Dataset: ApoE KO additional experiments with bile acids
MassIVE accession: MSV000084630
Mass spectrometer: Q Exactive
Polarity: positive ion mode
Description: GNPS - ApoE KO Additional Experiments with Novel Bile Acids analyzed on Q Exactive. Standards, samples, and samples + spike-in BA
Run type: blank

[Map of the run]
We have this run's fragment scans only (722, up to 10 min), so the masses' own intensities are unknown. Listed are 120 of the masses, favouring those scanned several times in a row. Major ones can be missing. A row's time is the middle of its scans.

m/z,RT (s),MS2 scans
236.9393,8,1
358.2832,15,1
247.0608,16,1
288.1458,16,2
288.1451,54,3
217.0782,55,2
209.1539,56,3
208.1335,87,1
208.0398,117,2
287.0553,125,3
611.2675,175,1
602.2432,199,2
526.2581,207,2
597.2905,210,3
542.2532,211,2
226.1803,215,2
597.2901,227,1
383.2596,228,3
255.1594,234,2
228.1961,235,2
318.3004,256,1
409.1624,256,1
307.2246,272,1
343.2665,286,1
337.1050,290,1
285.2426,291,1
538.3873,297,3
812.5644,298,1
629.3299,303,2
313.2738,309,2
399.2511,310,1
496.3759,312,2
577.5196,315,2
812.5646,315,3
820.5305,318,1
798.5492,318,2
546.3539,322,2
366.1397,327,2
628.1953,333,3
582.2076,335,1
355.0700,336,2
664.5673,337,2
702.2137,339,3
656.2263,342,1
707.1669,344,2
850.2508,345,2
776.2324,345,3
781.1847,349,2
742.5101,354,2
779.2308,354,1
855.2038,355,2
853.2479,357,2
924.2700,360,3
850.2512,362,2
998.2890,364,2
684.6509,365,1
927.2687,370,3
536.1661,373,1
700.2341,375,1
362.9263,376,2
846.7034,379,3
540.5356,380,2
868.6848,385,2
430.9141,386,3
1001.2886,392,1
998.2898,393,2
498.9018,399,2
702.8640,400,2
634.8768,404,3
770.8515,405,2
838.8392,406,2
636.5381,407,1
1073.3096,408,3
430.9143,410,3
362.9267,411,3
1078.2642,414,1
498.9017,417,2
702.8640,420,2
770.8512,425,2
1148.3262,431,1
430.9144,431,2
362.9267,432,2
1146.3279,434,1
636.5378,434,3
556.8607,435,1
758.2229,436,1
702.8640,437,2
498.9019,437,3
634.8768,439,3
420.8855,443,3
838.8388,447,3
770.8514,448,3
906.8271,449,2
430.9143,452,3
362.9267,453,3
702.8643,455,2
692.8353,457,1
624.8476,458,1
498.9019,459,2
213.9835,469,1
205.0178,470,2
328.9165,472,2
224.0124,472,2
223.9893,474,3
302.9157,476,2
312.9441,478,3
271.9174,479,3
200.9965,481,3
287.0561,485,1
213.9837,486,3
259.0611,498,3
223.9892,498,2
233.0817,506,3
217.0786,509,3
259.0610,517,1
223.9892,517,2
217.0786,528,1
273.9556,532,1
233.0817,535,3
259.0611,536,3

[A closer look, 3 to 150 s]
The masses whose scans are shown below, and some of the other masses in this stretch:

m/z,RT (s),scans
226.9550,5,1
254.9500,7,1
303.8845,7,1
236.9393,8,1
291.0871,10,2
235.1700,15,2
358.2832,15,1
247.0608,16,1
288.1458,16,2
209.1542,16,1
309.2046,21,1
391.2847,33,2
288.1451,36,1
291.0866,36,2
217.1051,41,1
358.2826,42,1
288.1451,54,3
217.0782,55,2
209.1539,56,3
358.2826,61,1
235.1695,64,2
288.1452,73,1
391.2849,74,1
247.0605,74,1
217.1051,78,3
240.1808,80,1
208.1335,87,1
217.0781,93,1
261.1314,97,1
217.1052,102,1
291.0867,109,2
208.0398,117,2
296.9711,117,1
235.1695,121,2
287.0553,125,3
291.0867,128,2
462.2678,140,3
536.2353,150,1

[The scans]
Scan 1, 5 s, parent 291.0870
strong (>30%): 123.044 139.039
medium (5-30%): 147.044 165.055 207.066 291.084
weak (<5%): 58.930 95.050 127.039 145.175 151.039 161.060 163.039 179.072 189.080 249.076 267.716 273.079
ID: Level 2: epicatechin | C15H14O6 | [M+H]+ | Oc1cc(O)c2c(c1)OC(c1ccc(O)c(O)c1)C(O)C2 The isomer 3`,4,4`,5,7-Pentahydroxyflavan (Oc1cc(O)c2c(c1)OC(c1ccc(O)c(O)c1)CC2O) fits about as well.
Peaks: 95.050 = C6H7O+; 123.044 = C7H7O2+; 127.039 = C6H7O3+; 139.039 = C7H7O3+; 147.044 = C9H7O2+; 151.039 = C8H7O3+; 161.060 = C10H9O2+; 163.039 = C9H7O3+; 165.055 = C9H9O3+; 179.072 = C10H11O3+; 207.066 = C11H11O4+ (C4H4O2 lost); 249.076 = C13H13O5+ (C2H2O lost); 291.084 = C15H15O6+ (precursor)

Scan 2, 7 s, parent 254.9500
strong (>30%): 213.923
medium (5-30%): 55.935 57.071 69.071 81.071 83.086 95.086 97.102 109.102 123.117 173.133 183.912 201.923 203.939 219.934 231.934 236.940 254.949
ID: Reads as iron adduct ion (FeC7H6N3O2Cl+).

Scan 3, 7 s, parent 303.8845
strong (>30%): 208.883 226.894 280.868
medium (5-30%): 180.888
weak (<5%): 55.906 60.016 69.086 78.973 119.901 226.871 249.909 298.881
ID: Likely inorganic or metal-containing ion.

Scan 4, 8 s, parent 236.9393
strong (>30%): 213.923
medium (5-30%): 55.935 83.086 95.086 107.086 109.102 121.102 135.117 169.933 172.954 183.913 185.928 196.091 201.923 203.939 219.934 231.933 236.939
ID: Formula: undetermined. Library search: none.

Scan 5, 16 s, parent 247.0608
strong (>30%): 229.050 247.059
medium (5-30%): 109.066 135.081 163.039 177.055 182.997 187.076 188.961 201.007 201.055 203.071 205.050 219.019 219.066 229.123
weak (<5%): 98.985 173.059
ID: The ion is C13H11O5+.
Possible structures for C13H10O5 [M+H]+ (probability): 0.06 Citromycin, Cc1cc(=O)c2c(o1)-c1cc(O)c(O)cc1OC2; 0.05 hispidin, O=c1cc(O)cc(C=Cc2ccc(O)c(O)c2)o1; 0.89 other
Peaks: 163.039 = C9H7O3+ (C4H4O2 lost); 173.059 = C11H9O2+ (C2H2O3 lost); 177.055 = C10H9O3+ (C3H2O2 lost); 201.055 = C12H9O3+ (CH2O2 lost); 203.071 = C12H11O3+ (CO2 lost); 205.050 = C11H9O4+ (C2H2O lost); 219.066 = C12H11O4+ (CO lost); 229.050 = C13H9O4+ (H2O lost); 247.059 = C13H11O5+ (precursor)

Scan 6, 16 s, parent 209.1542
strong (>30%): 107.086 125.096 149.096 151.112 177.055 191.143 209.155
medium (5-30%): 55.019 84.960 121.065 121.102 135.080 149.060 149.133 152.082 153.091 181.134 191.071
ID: Losses from the precursor: H2O to 191.143, C4H8 to 153.091, C2H4O2 to 149.133. Low-mass fragments fit 152.082 C7H10N3O+, 151.112 C10H15O+, 149.133 C11H17+, 149.096 C10H13O+, 135.080 C9H11O+, 125.096 C8H13O+, 121.102 C9H13+, 121.065 C8H9O+, 107.086 C8H11+. Formula: undetermined. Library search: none.

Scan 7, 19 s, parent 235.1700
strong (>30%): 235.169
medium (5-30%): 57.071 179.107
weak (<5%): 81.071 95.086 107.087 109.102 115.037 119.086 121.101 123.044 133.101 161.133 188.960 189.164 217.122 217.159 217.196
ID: Ion C15H23O2+, likely [M+H]+ of C15H22O2; structure open.
Possible structures for C15H22O2 [M+H]+ (probability): 0.30 3,5-Ditert-butyl-4-hydroxybenzaldehyde, CC(C)(C)c1cc(C=O)cc(C(C)(C)C)c1O; 0.10 3,5-Di-tert-butylsalicylaldehyde, CC(C)(C)c1cc(C=O)c(O)c(C(C)(C)C)c1; 0.60 other
Peaks: 57.071 = C4H9+; 81.071 = C6H9+; 95.086 = C7H11+; 107.087 = C8H11+; 109.102 = C8H13+; 119.086 = C9H11+; 121.101 = C9H13+; 123.044 = C7H7O2+; 133.101 = C10H13+; 161.133 = C12H17+ (C3H6O2 lost); 179.107 = C11H15O2+ (C4H8 lost); 189.164 = C14H21+ (CH2O2 lost); 217.159 = C15H21O+ (H2O lost); 235.169 = C15H23O2+ (precursor)

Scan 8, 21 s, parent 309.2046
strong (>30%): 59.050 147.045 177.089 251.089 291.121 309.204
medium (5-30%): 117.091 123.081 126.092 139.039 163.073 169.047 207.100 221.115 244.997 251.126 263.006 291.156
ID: Low-mass fragments fit 139.039 C7H7O3+, 123.081 C8H11O+, 117.091 C6H13O2+. Formula: undetermined. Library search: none.

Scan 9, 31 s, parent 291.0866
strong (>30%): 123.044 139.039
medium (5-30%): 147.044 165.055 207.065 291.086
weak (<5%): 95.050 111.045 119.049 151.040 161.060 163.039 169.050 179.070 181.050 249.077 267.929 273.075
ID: Level 2: epicatechin | C15H14O6 | [M+H]+ | c1(O)cc(O)c2c(c1)OC(c1ccc(O)c(O)c1)C(O)C2 Alternative with the same formula: 3`,4,4`,5,7-Pentahydroxyflavan (Oc1cc(O)c2c(c1)OC(c1ccc(O)c(O)c1)CC2O).
Peaks: 95.050 = C6H7O+; 111.045 = C6H7O2+; 119.049 = C8H7O+; 123.044 = C7H7O2+; 139.039 = C7H7O3+; 147.044 = C9H7O2+; 151.040 = C8H7O3+; 161.060 = C10H9O2+; 163.039 = C9H7O3+; 165.055 = C9H9O3+; 169.050 = C8H9O4+; 179.070 = C10H11O3+; 181.050 = C9H9O4+; 207.065 = C11H11O4+ (C4H4O2 lost); 249.077 = C13H13O5+ (C2H2O lost); 291.086 = C15H15O6+ (precursor)

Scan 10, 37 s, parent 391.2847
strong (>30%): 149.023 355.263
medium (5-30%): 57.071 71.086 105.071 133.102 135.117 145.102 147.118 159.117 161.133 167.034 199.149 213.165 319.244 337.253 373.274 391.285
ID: The ion is C24H39O4+.
Peaks: 57.071 = C4H9+; 71.086 = C5H11+; 105.071 = C8H9+; 133.102 = C10H13+; 135.117 = C10H15+; 145.102 = C11H13+; 147.118 = C11H15+; 149.023 = C8H5O3+; 159.117 = C12H15+; 161.133 = C12H17+; 167.034 = C8H7O4+; 199.149 = C15H19+; 213.165 = C16H21+; 319.244 = C24H31+; 337.253 = C24H33O+ (3 H2O lost); 355.263 = C24H35O2+ (2 H2O lost); 373.274 = C24H37O3+ (H2O lost); 391.285 = C24H39O4+ (precursor)

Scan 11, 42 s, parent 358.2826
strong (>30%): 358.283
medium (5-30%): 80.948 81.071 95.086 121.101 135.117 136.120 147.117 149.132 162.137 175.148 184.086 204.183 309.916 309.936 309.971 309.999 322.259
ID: Low-mass fragments fit 149.132 C11H17+, 147.117 C11H15+, 135.117 C10H15+, 121.101 C9H13+, 95.086 C7H11+, 81.071 C6H9+. Formula: undetermined. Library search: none.

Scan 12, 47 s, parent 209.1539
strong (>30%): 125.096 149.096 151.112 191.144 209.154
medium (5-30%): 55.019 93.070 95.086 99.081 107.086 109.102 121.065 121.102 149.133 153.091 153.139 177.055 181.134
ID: Formula only (level 4): ion C13H21O2+; adduct uncertain.
Peaks: 55.019 = C3H3O+; 93.070 = C7H9+; 95.086 = C7H11+; 99.081 = C6H11O+; 107.086 = C8H11+; 109.102 = C8H13+; 121.065 = C8H9O+ (C5H12O lost); 121.102 = C9H13+ (C4H8O2 lost); 125.096 = C8H13O+ (C5H8O lost); 149.096 = C10H13O+ (C3H8O lost); 149.133 = C11H17+ (C2H4O2 lost); 151.112 = C10H15O+ (C3H6O lost); 153.091 = C9H13O2+ (C4H8 lost); 191.144 = C13H19O+ (H2O lost); 209.154 = C13H21O2+ (precursor)

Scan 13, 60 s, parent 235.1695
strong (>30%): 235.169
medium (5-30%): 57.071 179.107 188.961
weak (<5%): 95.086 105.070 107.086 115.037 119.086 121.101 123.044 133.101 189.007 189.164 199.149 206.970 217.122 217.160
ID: The ion is C15H23O2+.
Peaks: 57.071 = C4H9+; 95.086 = C7H11+; 105.070 = C8H9+; 107.086 = C8H11+; 119.086 = C9H11+; 121.101 = C9H13+; 123.044 = C7H7O2+; 133.101 = C10H13+; 179.107 = C11H15O2+ (C4H8 lost); 189.164 = C14H21+ (CH2O2 lost); 199.149 = C15H19+ (2 H2O lost); 217.160 = C15H21O+ (H2O lost); 235.169 = C15H23O2+ (precursor)

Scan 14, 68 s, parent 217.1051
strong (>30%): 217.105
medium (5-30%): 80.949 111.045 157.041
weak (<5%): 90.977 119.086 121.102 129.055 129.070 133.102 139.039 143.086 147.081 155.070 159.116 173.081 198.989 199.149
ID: Low-mass fragments fit 155.070 C8H11O3+, 143.086 C11H11+, 133.102 C10H13+, 129.070 C10H9+, 119.086 C9H11+. Formula: undetermined. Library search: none.

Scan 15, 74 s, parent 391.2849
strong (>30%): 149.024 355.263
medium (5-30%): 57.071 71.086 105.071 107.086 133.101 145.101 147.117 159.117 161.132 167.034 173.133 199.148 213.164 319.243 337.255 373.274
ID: [M+H]+ of C24H38O4; probably 12-Ketolithocholic acid, CC(CCC(=O)O)C1CCC2C3CCC4CC(O)CCC4(C)C3CC(=O)C12C or a near isomer.
Possible structures for C24H38O4 [M+H]+ (probability): 0.14 12-Ketolithocholic acid, CC(CCC(=O)O)C1CCC2C3CCC4CC(O)CCC4(C)C3CC(=O)C12C; 0.12 3beta-Hydroxy-11-oxo-5beta-cholan-24-oic Acid, CC(CCC(=O)O)C1CCC2C3CCC4CC(O)CCC4(C)C3C(=O)CC12C; 0.06 3alpha,7beta-Dihydroxy-5beta-chol-22-en-24-oic Acid, CC(C=CC(=O)O)C1CCC2C3C(O)CC4CC(O)CCC4(C)C3CCC12C; 0.05 7beta-Hydroxy-12-oxo-5beta-cholan-24-oic Acid, CC(CCC(=O)O)C1CCC2C3C(O)CC4CCCCC4(C)C3CC(=O)C12C; 0.63 other
Peaks: 57.071 = C4H9+; 71.086 = C5H11+; 105.071 = C8H9+; 107.086 = C8H11+; 133.101 = C10H13+; 145.101 = C11H13+; 147.117 = C11H15+; 149.024 = C8H5O3+; 159.117 = C12H15+; 161.132 = C12H17+; 167.034 = C8H7O4+; 173.133 = C13H17+; 199.148 = C15H19+; 213.164 = C16H21+; 319.243 = C24H31+; 337.255 = C24H33O+ (3 H2O lost); 373.274 = C24H37O3+ (H2O lost)

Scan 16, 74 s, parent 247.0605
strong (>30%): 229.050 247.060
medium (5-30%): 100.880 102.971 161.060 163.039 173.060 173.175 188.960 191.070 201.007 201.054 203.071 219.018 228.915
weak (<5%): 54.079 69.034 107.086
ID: Ion C13H11O5+, likely [M+H]+ of C13H10O5; structure open.
Possible structures for C13H10O5 [M+H]+ (probability): 0.34 hispidin, O=c1cc(O)cc(C=Cc2ccc(O)c(O)c2)o1; 0.12 Citromycin, Cc1cc(=O)c2c(o1)-c1cc(O)c(O)cc1OC2; 0.54 other
Peaks: 69.034 = C4H5O+; 161.060 = C10H9O2+ (C3H2O3 lost); 163.039 = C9H7O3+ (C4H4O2 lost); 173.060 = C11H9O2+ (C2H2O3 lost); 191.070 = C11H11O3+ (C2O2 lost); 203.071 = C12H11O3+ (CO2 lost); 229.050 = C13H9O4+ (H2O lost); 247.060 = C13H11O5+ (precursor)

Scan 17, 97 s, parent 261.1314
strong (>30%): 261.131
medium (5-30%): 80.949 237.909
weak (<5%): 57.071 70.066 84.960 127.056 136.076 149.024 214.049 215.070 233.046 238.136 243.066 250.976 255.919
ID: Low-mass fragments fit 136.076 C8H10NO+, 57.071 C4H9+. Formula: undetermined. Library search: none.

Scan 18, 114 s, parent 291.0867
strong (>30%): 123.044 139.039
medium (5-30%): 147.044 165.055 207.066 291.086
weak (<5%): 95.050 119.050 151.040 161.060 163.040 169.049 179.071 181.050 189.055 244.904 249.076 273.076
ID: Putatively epicatechin (C15H14O6, [M+H]+): Oc1cc(O)c2c(c1)OC(c1ccc(O)c(O)c1)C(O)C2 Alternative with the same formula: 3`,4,4`,5,7-Pentahydroxyflavan (Oc1cc(O)c2c(c1)OC(c1ccc(O)c(O)c1)CC2O).
Peaks: 95.050 = C6H7O+; 119.050 = C8H7O+; 123.044 = C7H7O2+; 139.039 = C7H7O3+; 147.044 = C9H7O2+; 151.040 = C8H7O3+; 161.060 = C10H9O2+; 163.040 = C9H7O3+; 165.055 = C9H9O3+; 169.049 = C8H9O4+; 179.071 = C10H11O3+; 181.050 = C9H9O4+; 189.055 = C11H9O3+; 207.066 = C11H11O4+ (C4H4O2 lost); 249.076 = C13H13O5+ (C2H2O lost); 273.076 = C15H13O5+ (H2O lost); 291.086 = C15H15O6+ (precursor)

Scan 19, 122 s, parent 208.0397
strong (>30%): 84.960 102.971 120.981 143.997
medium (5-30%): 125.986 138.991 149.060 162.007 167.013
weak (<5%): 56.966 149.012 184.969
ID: Reads as calcium adduct ion (CaC7H10N3O2+).

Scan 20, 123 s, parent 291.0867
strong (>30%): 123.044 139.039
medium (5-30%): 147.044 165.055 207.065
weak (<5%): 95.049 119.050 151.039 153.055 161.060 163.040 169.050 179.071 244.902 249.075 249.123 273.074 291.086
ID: Level 2: epicatechin | C15H14O6 | [M+H]+ | Oc1cc(O)c2c(c1)OC(c1ccc(O)c(O)c1)C(O)C2 The isomer 3`,4,4`,5,7-Pentahydroxyflavan (Oc1cc(O)c2c(c1)OC(c1ccc(O)c(O)c1)CC2O) fits about as well.
Peaks: 95.049 = C6H7O+; 119.050 = C8H7O+; 123.044 = C7H7O2+; 139.039 = C7H7O3+; 147.044 = C9H7O2+; 151.039 = C8H7O3+; 153.055 = C8H9O3+; 161.060 = C10H9O2+; 163.040 = C9H7O3+; 165.055 = C9H9O3+; 169.050 = C8H9O4+; 179.071 = C10H11O3+; 207.065 = C11H11O4+ (C4H4O2 lost); 291.086 = C15H15O6+ (precursor)

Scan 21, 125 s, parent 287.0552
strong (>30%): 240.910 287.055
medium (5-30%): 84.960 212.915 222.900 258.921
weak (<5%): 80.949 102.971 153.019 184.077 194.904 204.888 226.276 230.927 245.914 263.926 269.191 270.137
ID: Likely inorganic or metal-containing ion.

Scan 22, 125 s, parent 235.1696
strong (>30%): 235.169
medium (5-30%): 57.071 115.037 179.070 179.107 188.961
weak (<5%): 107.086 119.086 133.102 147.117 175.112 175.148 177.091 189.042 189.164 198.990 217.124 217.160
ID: The ion is C15H23O2+.
Peaks: 57.071 = C4H9+; 107.086 = C8H11+; 119.086 = C9H11+; 133.102 = C10H13+; 147.117 = C11H15+ (C4H8O2 lost); 175.112 = C12H15O+ (C3H8O lost); 175.148 = C13H19+ (C2H4O2 lost); 177.091 = C11H13O2+ (C4H10 lost); 179.107 = C11H15O2+ (C4H8 lost); 189.164 = C14H21+ (CH2O2 lost); 217.160 = C15H21O+ (H2O lost); 235.169 = C15H23O2+ (precursor)

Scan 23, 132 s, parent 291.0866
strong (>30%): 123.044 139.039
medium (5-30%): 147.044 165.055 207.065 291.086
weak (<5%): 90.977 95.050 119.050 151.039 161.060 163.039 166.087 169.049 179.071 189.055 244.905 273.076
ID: C15H14O6, seen as [M+H]+. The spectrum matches epicatechin, Oc1cc(O)c2c(c1)OC(c1ccc(O)c(O)c1)C(O)C2 (MSI level 2). The isomer 3`,4,4`,5,7-Pentahydroxyflavan (Oc1cc(O)c2c(c1)OC(c1ccc(O)c(O)c1)CC2O) fits about as well.
Peaks: 95.050 = C6H7O+; 119.050 = C8H7O+; 123.044 = C7H7O2+; 139.039 = C7H7O3+; 147.044 = C9H7O2+; 151.039 = C8H7O3+; 161.060 = C10H9O2+; 163.039 = C9H7O3+; 165.055 = C9H9O3+; 179.071 = C10H11O3+; 189.055 = C11H9O3+; 207.065 = C11H11O4+ (C4H4O2 lost); 273.076 = C15H13O5+ (H2O lost); 291.086 = C15H15O6+ (precursor)

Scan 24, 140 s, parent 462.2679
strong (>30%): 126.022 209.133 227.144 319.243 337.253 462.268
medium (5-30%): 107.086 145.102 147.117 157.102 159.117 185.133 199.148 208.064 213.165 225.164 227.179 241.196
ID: Best ion formula, uncertain: C26H40NO4S+.
Peaks: 107.086 = C8H11+; 126.022 = C2H8NO3S+; 145.102 = C11H13+; 147.117 = C11H15+; 157.102 = C12H13+; 159.117 = C12H15+; 185.133 = C14H17+; 199.148 = C15H19+; 208.064 = C7H14NO4S+; 209.133 = C16H17+; 213.165 = C16H21+; 225.164 = C17H21+; 227.144 = C16H19O+; 241.196 = C18H25+; 319.243 = C24H31+; 337.253 = C24H33O+; 462.268 = C26H40NO4S+ (precursor)

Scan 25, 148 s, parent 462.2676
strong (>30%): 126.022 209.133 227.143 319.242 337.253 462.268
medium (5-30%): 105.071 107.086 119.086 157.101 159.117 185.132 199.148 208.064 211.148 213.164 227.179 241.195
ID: Best ion formula, uncertain: C26H40NO4S+.
Peaks: 105.071 = C8H9+; 107.086 = C8H11+; 119.086 = C9H11+; 126.022 = C2H8NO3S+; 157.101 = C12H13+; 159.117 = C12H15+; 199.148 = C15H19+; 208.064 = C7H14NO4S+; 209.133 = C16H17+; 211.148 = C16H19+; 213.164 = C16H21+; 227.143 = C16H19O+; 241.195 = C18H25+; 319.242 = C24H31+; 337.253 = C24H33O+; 462.268 = C26H40NO4S+ (precursor)

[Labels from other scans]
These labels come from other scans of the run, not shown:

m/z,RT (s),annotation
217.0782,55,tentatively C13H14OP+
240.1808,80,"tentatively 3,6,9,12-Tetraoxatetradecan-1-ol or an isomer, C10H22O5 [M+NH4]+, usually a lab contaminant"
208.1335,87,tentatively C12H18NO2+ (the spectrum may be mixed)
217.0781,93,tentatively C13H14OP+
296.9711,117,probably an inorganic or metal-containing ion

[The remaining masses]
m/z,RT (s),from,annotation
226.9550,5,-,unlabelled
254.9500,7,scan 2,probably an iron adduct ion
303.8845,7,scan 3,probably an inorganic or metal-containing ion
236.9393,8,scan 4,unlabelled
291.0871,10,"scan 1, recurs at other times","putatively epicatechin or an isomer, C15H14O6 [M+H]+ (perhaps background, or a peak's tail)"
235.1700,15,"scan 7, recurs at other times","probably C15H22O2 [M+H]+ (perhaps background, or a peak's tail)"
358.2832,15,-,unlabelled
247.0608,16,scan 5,C13H11O5+
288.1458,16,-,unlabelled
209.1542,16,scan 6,unlabelled
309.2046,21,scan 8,unlabelled
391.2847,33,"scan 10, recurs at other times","C24H39O4+ (perhaps background, or a peak's tail)"
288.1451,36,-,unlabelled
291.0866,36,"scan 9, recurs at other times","putatively epicatechin or an isomer, C15H14O6 [M+H]+ (perhaps background, or a peak's tail)"
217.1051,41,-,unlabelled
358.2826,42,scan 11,unlabelled
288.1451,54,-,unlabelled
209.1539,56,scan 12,C13H21O2+
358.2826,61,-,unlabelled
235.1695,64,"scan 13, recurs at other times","C15H23O2+ (perhaps background, or a peak's tail)"
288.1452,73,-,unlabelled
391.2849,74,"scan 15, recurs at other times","likely 12-Ketolithocholic acid or an isomer, C24H38O4 [M+H]+ (perhaps background, or a peak's tail)"
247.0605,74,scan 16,probably C13H10O5 [M+H]+
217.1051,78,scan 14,unlabelled
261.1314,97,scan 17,unlabelled
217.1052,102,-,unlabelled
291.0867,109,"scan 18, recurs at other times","putatively epicatechin or an isomer, C15H14O6 [M+H]+ (perhaps background, or a peak's tail)"
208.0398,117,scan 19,probably a calcium adduct ion
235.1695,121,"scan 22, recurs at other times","C15H23O2+ (perhaps background, or a peak's tail)"
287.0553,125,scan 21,probably an inorganic or metal-containing ion
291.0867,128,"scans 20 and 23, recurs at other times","putatively epicatechin or an isomer, C15H14O6 [M+H]+ (perhaps background, or a peak's tail)"
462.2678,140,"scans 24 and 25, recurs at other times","tentatively C26H40NO4S+ (perhaps background, or a peak's tail)"
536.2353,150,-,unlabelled